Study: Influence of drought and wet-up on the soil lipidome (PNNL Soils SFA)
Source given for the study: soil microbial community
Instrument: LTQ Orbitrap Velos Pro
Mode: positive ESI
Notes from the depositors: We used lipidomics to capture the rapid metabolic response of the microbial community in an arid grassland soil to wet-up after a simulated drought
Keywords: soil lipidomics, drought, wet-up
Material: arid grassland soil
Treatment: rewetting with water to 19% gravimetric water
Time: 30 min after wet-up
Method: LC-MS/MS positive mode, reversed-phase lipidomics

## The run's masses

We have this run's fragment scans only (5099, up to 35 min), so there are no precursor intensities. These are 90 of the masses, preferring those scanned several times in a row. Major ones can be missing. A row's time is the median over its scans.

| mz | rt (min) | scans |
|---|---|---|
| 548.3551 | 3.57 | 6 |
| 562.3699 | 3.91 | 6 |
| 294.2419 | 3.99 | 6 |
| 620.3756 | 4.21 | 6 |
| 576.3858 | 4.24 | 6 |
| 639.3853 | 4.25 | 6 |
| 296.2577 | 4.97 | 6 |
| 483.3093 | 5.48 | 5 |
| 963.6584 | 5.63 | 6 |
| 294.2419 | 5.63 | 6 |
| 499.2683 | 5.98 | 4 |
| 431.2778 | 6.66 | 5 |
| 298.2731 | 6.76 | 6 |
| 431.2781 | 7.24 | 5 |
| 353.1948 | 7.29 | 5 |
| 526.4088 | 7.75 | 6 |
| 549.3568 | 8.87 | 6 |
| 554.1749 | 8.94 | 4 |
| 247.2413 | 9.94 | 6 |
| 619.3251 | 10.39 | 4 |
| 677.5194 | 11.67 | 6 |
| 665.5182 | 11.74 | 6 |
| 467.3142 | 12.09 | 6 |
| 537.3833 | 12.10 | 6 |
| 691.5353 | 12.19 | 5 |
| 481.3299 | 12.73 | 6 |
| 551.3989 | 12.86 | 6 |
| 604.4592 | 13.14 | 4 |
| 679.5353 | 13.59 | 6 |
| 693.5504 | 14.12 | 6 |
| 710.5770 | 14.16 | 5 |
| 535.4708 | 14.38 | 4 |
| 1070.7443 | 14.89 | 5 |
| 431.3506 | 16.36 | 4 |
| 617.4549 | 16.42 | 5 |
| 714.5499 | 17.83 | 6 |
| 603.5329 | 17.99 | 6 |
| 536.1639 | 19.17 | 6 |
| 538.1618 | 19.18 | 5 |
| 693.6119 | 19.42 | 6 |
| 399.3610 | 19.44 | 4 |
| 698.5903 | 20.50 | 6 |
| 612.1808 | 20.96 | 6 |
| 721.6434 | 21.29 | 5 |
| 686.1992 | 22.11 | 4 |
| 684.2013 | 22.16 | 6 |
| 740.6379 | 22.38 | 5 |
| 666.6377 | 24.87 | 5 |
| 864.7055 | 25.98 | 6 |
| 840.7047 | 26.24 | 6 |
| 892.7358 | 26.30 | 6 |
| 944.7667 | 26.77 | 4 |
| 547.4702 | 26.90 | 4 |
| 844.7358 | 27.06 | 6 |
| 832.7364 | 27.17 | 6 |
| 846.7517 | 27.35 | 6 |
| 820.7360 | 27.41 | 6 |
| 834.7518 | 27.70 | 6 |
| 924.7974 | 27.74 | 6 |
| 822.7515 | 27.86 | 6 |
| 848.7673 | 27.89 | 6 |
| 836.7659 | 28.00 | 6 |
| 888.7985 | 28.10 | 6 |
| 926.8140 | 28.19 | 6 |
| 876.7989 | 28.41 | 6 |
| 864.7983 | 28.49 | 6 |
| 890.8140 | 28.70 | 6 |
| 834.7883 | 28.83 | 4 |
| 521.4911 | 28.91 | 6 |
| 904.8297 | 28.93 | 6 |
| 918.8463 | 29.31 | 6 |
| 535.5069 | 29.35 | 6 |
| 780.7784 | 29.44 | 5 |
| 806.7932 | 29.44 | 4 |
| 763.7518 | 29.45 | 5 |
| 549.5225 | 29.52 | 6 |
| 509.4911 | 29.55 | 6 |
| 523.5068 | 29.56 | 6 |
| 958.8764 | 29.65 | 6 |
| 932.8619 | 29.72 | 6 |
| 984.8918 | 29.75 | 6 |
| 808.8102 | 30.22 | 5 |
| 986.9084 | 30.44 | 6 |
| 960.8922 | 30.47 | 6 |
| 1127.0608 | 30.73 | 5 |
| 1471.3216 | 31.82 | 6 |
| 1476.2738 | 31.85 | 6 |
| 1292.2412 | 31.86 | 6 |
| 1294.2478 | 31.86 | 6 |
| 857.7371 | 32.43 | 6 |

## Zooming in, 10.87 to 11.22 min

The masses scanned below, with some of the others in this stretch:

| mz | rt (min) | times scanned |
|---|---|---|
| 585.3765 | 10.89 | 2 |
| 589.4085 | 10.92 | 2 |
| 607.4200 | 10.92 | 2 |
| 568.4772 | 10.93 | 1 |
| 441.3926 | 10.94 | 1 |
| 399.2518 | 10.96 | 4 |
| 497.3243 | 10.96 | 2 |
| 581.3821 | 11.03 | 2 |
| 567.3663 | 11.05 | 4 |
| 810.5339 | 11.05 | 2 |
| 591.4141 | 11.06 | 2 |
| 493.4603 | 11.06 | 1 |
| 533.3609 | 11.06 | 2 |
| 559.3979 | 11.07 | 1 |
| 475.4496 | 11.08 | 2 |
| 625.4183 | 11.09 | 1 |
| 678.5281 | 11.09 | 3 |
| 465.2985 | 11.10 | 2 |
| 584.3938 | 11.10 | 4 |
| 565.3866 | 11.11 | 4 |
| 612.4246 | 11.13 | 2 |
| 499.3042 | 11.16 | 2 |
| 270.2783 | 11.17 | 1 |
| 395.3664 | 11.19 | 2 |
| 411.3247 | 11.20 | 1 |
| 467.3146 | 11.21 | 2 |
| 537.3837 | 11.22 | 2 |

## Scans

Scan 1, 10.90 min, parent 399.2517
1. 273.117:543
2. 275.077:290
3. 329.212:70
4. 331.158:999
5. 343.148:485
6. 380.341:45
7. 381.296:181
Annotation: Best ion formula, uncertain: C25H35O4+. Some main peaks are unassigned, so the spectrum may be mixed.

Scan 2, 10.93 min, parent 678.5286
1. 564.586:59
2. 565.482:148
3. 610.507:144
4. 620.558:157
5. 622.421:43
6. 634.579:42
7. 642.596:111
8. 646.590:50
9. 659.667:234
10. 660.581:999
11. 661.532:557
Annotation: Reads as inorganic or metal-containing ion.

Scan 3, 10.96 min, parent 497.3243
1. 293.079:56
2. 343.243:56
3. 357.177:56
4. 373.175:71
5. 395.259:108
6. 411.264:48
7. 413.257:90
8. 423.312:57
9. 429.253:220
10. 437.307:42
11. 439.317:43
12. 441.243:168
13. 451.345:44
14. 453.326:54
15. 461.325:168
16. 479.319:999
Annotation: The ion is C31H45O5+. This scan alone may not settle the call.

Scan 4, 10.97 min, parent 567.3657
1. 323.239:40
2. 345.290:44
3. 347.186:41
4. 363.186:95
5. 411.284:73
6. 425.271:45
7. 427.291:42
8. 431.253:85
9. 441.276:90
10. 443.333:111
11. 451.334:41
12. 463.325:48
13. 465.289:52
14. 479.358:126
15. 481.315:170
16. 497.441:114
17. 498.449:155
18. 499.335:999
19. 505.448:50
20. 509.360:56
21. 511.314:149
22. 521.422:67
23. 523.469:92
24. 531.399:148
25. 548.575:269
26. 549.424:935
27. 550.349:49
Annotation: Best ion formula, uncertain: C35H51O6+. This scan alone may not settle the call. Some main peaks are unassigned, so the spectrum may be mixed.

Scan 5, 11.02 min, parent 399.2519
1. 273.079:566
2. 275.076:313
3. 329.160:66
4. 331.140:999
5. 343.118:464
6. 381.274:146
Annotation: The ion is C25H35O4+. This scan alone may not settle the call. Some main peaks are unassigned, so the spectrum may be mixed.

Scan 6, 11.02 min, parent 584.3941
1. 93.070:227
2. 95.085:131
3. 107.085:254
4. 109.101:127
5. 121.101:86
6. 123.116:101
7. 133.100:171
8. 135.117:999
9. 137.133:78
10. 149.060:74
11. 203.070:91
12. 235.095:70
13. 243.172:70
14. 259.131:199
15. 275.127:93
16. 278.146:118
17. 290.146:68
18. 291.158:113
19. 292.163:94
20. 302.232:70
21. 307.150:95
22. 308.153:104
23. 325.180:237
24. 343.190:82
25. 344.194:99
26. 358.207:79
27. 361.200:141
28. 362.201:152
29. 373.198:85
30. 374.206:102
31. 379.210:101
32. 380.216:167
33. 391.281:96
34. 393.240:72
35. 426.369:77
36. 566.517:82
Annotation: By mass alone: 135.117 C10H15+, 133.100 C10H13+, 123.116 C9H15+, 121.101 C9H13+, 109.101 C8H13+, 107.085 C8H11+, 95.085 C7H11+, 93.070 C7H9+.

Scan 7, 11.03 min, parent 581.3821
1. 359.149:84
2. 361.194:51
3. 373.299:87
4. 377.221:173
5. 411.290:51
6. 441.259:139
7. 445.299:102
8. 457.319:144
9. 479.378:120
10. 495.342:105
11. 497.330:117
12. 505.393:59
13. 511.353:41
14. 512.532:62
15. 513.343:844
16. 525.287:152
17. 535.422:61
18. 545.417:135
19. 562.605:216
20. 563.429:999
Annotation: Best ion formula, uncertain: C36H53O6+. This scan alone may not settle the call. Some main peaks are unassigned, so the spectrum may be mixed.

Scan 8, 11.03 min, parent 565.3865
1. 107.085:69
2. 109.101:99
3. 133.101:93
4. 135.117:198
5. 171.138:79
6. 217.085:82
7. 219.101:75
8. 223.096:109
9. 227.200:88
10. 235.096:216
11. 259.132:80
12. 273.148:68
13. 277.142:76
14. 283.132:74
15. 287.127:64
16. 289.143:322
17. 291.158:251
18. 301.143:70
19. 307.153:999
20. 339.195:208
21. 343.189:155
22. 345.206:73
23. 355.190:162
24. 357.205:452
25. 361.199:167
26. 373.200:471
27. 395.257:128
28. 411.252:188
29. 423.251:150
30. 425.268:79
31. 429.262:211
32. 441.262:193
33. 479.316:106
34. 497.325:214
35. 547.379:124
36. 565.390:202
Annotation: Best ion formula, uncertain: C36H53O5+.
Peak assignments:
107.085 = C8H11+
109.101 = C8H13+
133.101 = C10H13+
135.117 = C10H15+
171.138 = C10H19O2+
217.085 = C13H13O3+
219.101 = C13H15O3+
223.096 = C12H15O4+
227.200 = C14H27O2+
235.096 = C13H15O4+
259.132 = C16H19O3+
273.148 = C17H21O3+
277.142 = C16H21O4+
283.132 = C18H19O3+
287.127 = C17H19O4+
289.143 = C17H21O4+
291.158 = C17H23O4+
301.143 = C18H21O4+
307.153 = C17H23O5+
339.195 = C22H27O3+
343.189 = C21H27O4+
345.206 = C21H29O4+
355.190 = C22H27O4+
357.205 = C22H29O4+
361.199 = C21H29O5+
373.200 = C22H29O5+
395.257 = C26H35O3+
411.252 = C26H35O4+
423.251 = C27H35O4+
425.268 = C27H37O4+
429.262 = C26H37O5+
441.262 = C27H37O5+
479.316 = C31H43O4+
497.325 = C31H45O5+
547.379 = C36H51O4+
565.390 = precursor

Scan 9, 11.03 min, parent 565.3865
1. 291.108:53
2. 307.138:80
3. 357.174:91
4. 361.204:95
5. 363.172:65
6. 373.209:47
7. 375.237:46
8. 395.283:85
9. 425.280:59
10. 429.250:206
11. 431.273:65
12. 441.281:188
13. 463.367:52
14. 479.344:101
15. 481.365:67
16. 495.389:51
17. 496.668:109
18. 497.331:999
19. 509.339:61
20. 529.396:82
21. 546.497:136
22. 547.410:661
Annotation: Best ion formula, uncertain: C36H53O5+. This scan alone may not settle the call. Some main peaks are unassigned, so the spectrum may be mixed.

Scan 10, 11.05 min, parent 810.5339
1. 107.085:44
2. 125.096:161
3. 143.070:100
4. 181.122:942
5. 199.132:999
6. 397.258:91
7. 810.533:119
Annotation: Tentatively CCC1CC2CCC(O2)C(C)C(=O)OC(C(C)C)CC2CCC(O2)C(C)C(=O)OC(CC)CC2CCC(O2)C(C)C(=O)OC(C)CC2CCC(O2)C(C)C(=O)O1 or a related isomer (C44H72O12, [M+NH4]+).
Peak assignments:
107.085 = C8H11+
125.096 = C8H13O+
143.070 = C7H11O3+
181.122 = C11H17O2+
199.132 = C11H19O3+
397.258 = C22H37O6+
810.533 = precursor

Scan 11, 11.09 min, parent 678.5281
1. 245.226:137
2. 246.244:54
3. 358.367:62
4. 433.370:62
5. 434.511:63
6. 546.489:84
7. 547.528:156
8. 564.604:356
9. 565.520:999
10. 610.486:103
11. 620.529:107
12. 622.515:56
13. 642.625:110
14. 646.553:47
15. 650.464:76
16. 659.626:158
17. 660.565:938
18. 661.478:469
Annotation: Reads as inorganic or metal-containing ion.

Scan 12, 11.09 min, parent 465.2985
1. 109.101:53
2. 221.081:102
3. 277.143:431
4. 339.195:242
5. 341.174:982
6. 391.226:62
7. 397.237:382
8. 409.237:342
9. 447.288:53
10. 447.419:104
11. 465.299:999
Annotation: Best ion formula, uncertain: C30H41O4+.
Peak assignments:
109.101 = C8H13+
221.081 = C12H13O4+
277.143 = C16H21O4+
339.195 = C22H27O3+
341.174 = C21H25O4+
391.226 = C26H31O3+
397.237 = C25H33O4+
409.237 = C26H33O4+
447.288 = C30H39O3+
465.299 = precursor

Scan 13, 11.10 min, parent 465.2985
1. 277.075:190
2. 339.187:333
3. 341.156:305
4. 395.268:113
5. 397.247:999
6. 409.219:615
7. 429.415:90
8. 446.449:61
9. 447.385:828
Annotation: Best ion formula, uncertain: C30H41O4+. This scan alone may not settle the call. Some main peaks are unassigned, so the spectrum may be mixed.

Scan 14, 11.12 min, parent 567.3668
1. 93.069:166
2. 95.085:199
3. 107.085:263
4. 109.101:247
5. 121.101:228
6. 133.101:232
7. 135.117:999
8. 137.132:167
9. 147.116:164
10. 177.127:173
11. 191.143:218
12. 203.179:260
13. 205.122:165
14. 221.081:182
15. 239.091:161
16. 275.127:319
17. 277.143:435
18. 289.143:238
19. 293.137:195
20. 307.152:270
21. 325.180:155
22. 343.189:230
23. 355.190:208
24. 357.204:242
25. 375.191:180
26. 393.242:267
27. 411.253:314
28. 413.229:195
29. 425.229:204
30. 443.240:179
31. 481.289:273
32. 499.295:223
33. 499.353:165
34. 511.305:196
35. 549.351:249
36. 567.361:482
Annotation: Best ion formula, uncertain: C35H51O6+.
Peak assignments:
93.069 = C7H9+
95.085 = C7H11+
107.085 = C8H11+
109.101 = C8H13+
121.101 = C9H13+
133.101 = C10H13+
135.117 = C10H15+
137.132 = C10H17+
147.116 = C11H15+
177.127 = C12H17O+
191.143 = C13H19O+
203.179 = C15H23+
205.122 = C13H17O2+
221.081 = C12H13O4+
239.091 = C12H15O5+
275.127 = C16H19O4+
277.143 = C16H21O4+
289.143 = C17H21O4+
293.137 = C16H21O5+
325.180 = C21H25O3+
343.189 = C21H27O4+
355.190 = C22H27O4+
357.204 = C22H29O4+
393.242 = C26H33O3+
411.253 = C26H35O4+
425.229 = C26H33O5+
443.240 = C26H35O6+
511.305 = C31H43O6+
567.361 = precursor

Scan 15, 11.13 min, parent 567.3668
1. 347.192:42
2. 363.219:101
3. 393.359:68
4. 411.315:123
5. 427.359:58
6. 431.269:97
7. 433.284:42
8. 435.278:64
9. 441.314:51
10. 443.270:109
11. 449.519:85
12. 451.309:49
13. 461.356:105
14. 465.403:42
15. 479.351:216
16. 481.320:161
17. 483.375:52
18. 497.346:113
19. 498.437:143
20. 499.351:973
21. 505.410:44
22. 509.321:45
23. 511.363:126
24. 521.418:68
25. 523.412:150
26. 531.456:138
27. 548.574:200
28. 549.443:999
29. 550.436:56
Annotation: Best ion formula, uncertain: C35H51O6+. This scan alone may not settle the call. Some main peaks are unassigned, so the spectrum may be mixed.

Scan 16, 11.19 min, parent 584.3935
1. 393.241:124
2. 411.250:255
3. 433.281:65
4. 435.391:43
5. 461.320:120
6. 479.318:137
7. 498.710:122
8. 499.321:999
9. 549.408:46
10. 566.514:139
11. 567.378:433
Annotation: Best ion formula, uncertain: C35H54NO6+. This ion alone may not settle the call.
Peak assignments:
393.241 = C26H33O3+
411.250 = C26H35O4+
479.318 = C34H41NO+•
499.321 = C34H43O3+

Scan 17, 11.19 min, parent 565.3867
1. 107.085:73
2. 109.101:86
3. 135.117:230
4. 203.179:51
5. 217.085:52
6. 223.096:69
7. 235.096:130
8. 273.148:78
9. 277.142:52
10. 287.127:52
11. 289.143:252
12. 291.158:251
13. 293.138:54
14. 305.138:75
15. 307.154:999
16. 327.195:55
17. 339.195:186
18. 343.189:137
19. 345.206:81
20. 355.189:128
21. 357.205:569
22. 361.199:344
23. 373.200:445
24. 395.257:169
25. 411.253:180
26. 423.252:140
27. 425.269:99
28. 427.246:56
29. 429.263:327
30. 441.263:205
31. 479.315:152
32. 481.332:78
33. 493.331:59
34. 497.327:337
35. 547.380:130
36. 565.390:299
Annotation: The ion is C36H53O5+. Class: Prenol lipids.
Peak assignments:
107.085 = C8H11+
109.101 = C8H13+
135.117 = C10H15+
203.179 = C15H23+
217.085 = C13H13O3+
223.096 = C12H15O4+
235.096 = C13H15O4+
273.148 = C17H21O3+
277.142 = C16H21O4+
287.127 = C17H19O4+
289.143 = C17H21O4+
291.158 = C17H23O4+
293.138 = C16H21O5+
305.138 = C17H21O5+
307.154 = C17H23O5+
327.195 = C21H27O3+
339.195 = C22H27O3+
343.189 = C21H27O4+
345.206 = C21H29O4+
355.189 = C22H27O4+
357.205 = C22H29O4+
361.199 = C21H29O5+
373.200 = C22H29O5+
395.257 = C26H35O3+
411.253 = C26H35O4+
423.252 = C27H35O4+
425.269 = C27H37O4+
427.246 = C26H35O5+
429.263 = C26H37O5+
441.263 = C27H37O5+
479.315 = C31H43O4+
481.332 = C31H45O4+
493.331 = C32H45O4+
497.327 = C31H45O5+
565.390 = precursor

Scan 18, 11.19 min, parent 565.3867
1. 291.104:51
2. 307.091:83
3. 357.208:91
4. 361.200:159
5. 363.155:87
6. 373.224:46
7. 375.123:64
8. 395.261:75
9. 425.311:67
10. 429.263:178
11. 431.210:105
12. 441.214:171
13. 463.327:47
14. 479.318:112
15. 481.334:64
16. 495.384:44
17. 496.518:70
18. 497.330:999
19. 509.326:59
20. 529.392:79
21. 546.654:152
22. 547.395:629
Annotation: Best ion formula, uncertain: C36H53O5+. This scan alone may not settle the call.

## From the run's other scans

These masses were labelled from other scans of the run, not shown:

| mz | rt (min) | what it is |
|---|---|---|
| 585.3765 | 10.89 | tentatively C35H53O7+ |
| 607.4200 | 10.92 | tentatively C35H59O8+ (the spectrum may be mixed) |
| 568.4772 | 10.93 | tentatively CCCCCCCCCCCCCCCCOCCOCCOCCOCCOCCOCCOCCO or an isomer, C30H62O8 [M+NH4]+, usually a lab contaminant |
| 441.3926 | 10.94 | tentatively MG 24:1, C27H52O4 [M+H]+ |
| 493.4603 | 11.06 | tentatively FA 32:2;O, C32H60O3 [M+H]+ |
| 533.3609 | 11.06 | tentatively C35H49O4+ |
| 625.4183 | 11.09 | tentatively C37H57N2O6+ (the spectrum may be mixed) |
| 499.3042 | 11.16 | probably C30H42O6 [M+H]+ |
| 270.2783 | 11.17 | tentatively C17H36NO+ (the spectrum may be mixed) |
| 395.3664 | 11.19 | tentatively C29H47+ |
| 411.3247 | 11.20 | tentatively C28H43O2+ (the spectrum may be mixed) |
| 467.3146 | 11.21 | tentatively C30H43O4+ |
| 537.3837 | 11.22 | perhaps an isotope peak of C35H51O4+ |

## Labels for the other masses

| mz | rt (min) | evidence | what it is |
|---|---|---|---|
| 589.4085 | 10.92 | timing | probably [M+K]+ of the molecule that gives 568.4772 (tentatively CCCCCCCCCCCCCCCCOCCOCCOCCOCCOCCOCCOCCO or an isomer), usually a lab contaminant |
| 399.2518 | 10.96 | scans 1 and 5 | tentatively C25H35O4+ (the spectrum may be mixed) |
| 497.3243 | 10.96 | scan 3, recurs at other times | probably C31H45O5+ (perhaps background, or a peak's tail) |
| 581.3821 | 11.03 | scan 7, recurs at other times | tentatively C36H53O6+ (the spectrum may be mixed) (perhaps background, or a peak's tail) |
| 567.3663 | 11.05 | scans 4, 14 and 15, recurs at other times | tentatively C35H51O6+ (the spectrum may be mixed) (perhaps background, or a peak's tail) |
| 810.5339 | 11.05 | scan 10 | tentatively CCC1CC2CCC(O2)C(C)C(=O)OC(C(C)C)CC2CCC(O2)C(C)C(=O)OC(CC)CC2CCC(O2)C(C)C(=O)OC(C)CC2CCC(O2)C(C)C(=O)O1 or an isomer, C44H72O12 [M+NH4]+ |
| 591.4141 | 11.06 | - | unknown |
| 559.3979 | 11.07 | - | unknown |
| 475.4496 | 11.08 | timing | probably [M+H-H2O]+ of the molecule that gives 493.4603 (tentatively FA 32:2;O) |
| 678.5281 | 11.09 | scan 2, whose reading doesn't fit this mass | unknown |
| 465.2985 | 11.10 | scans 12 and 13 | tentatively C30H41O4+ |
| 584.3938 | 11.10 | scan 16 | tentatively C35H54NO6+ |
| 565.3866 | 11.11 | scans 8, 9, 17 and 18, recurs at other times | tentatively C36H53O5+ (perhaps background, or a peak's tail) |
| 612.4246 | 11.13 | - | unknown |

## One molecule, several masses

- At 10.93 min, 2 masses probably come from one molecule, tentatively CCCCCCCCCCCCCCCCOCCOCCOCCOCCOCCOCCOCCO or an isomer (C30H62O8), usually a lab contaminant: 568.4772 [M+NH4]+ and 589.4085 [M+K]+.
- At 11.06 min, 2 masses probably come from one molecule, tentatively FA 32:2;O (C32H60O3): 493.4603 [M+H]+ and 475.4496 [M+H-H2O]+.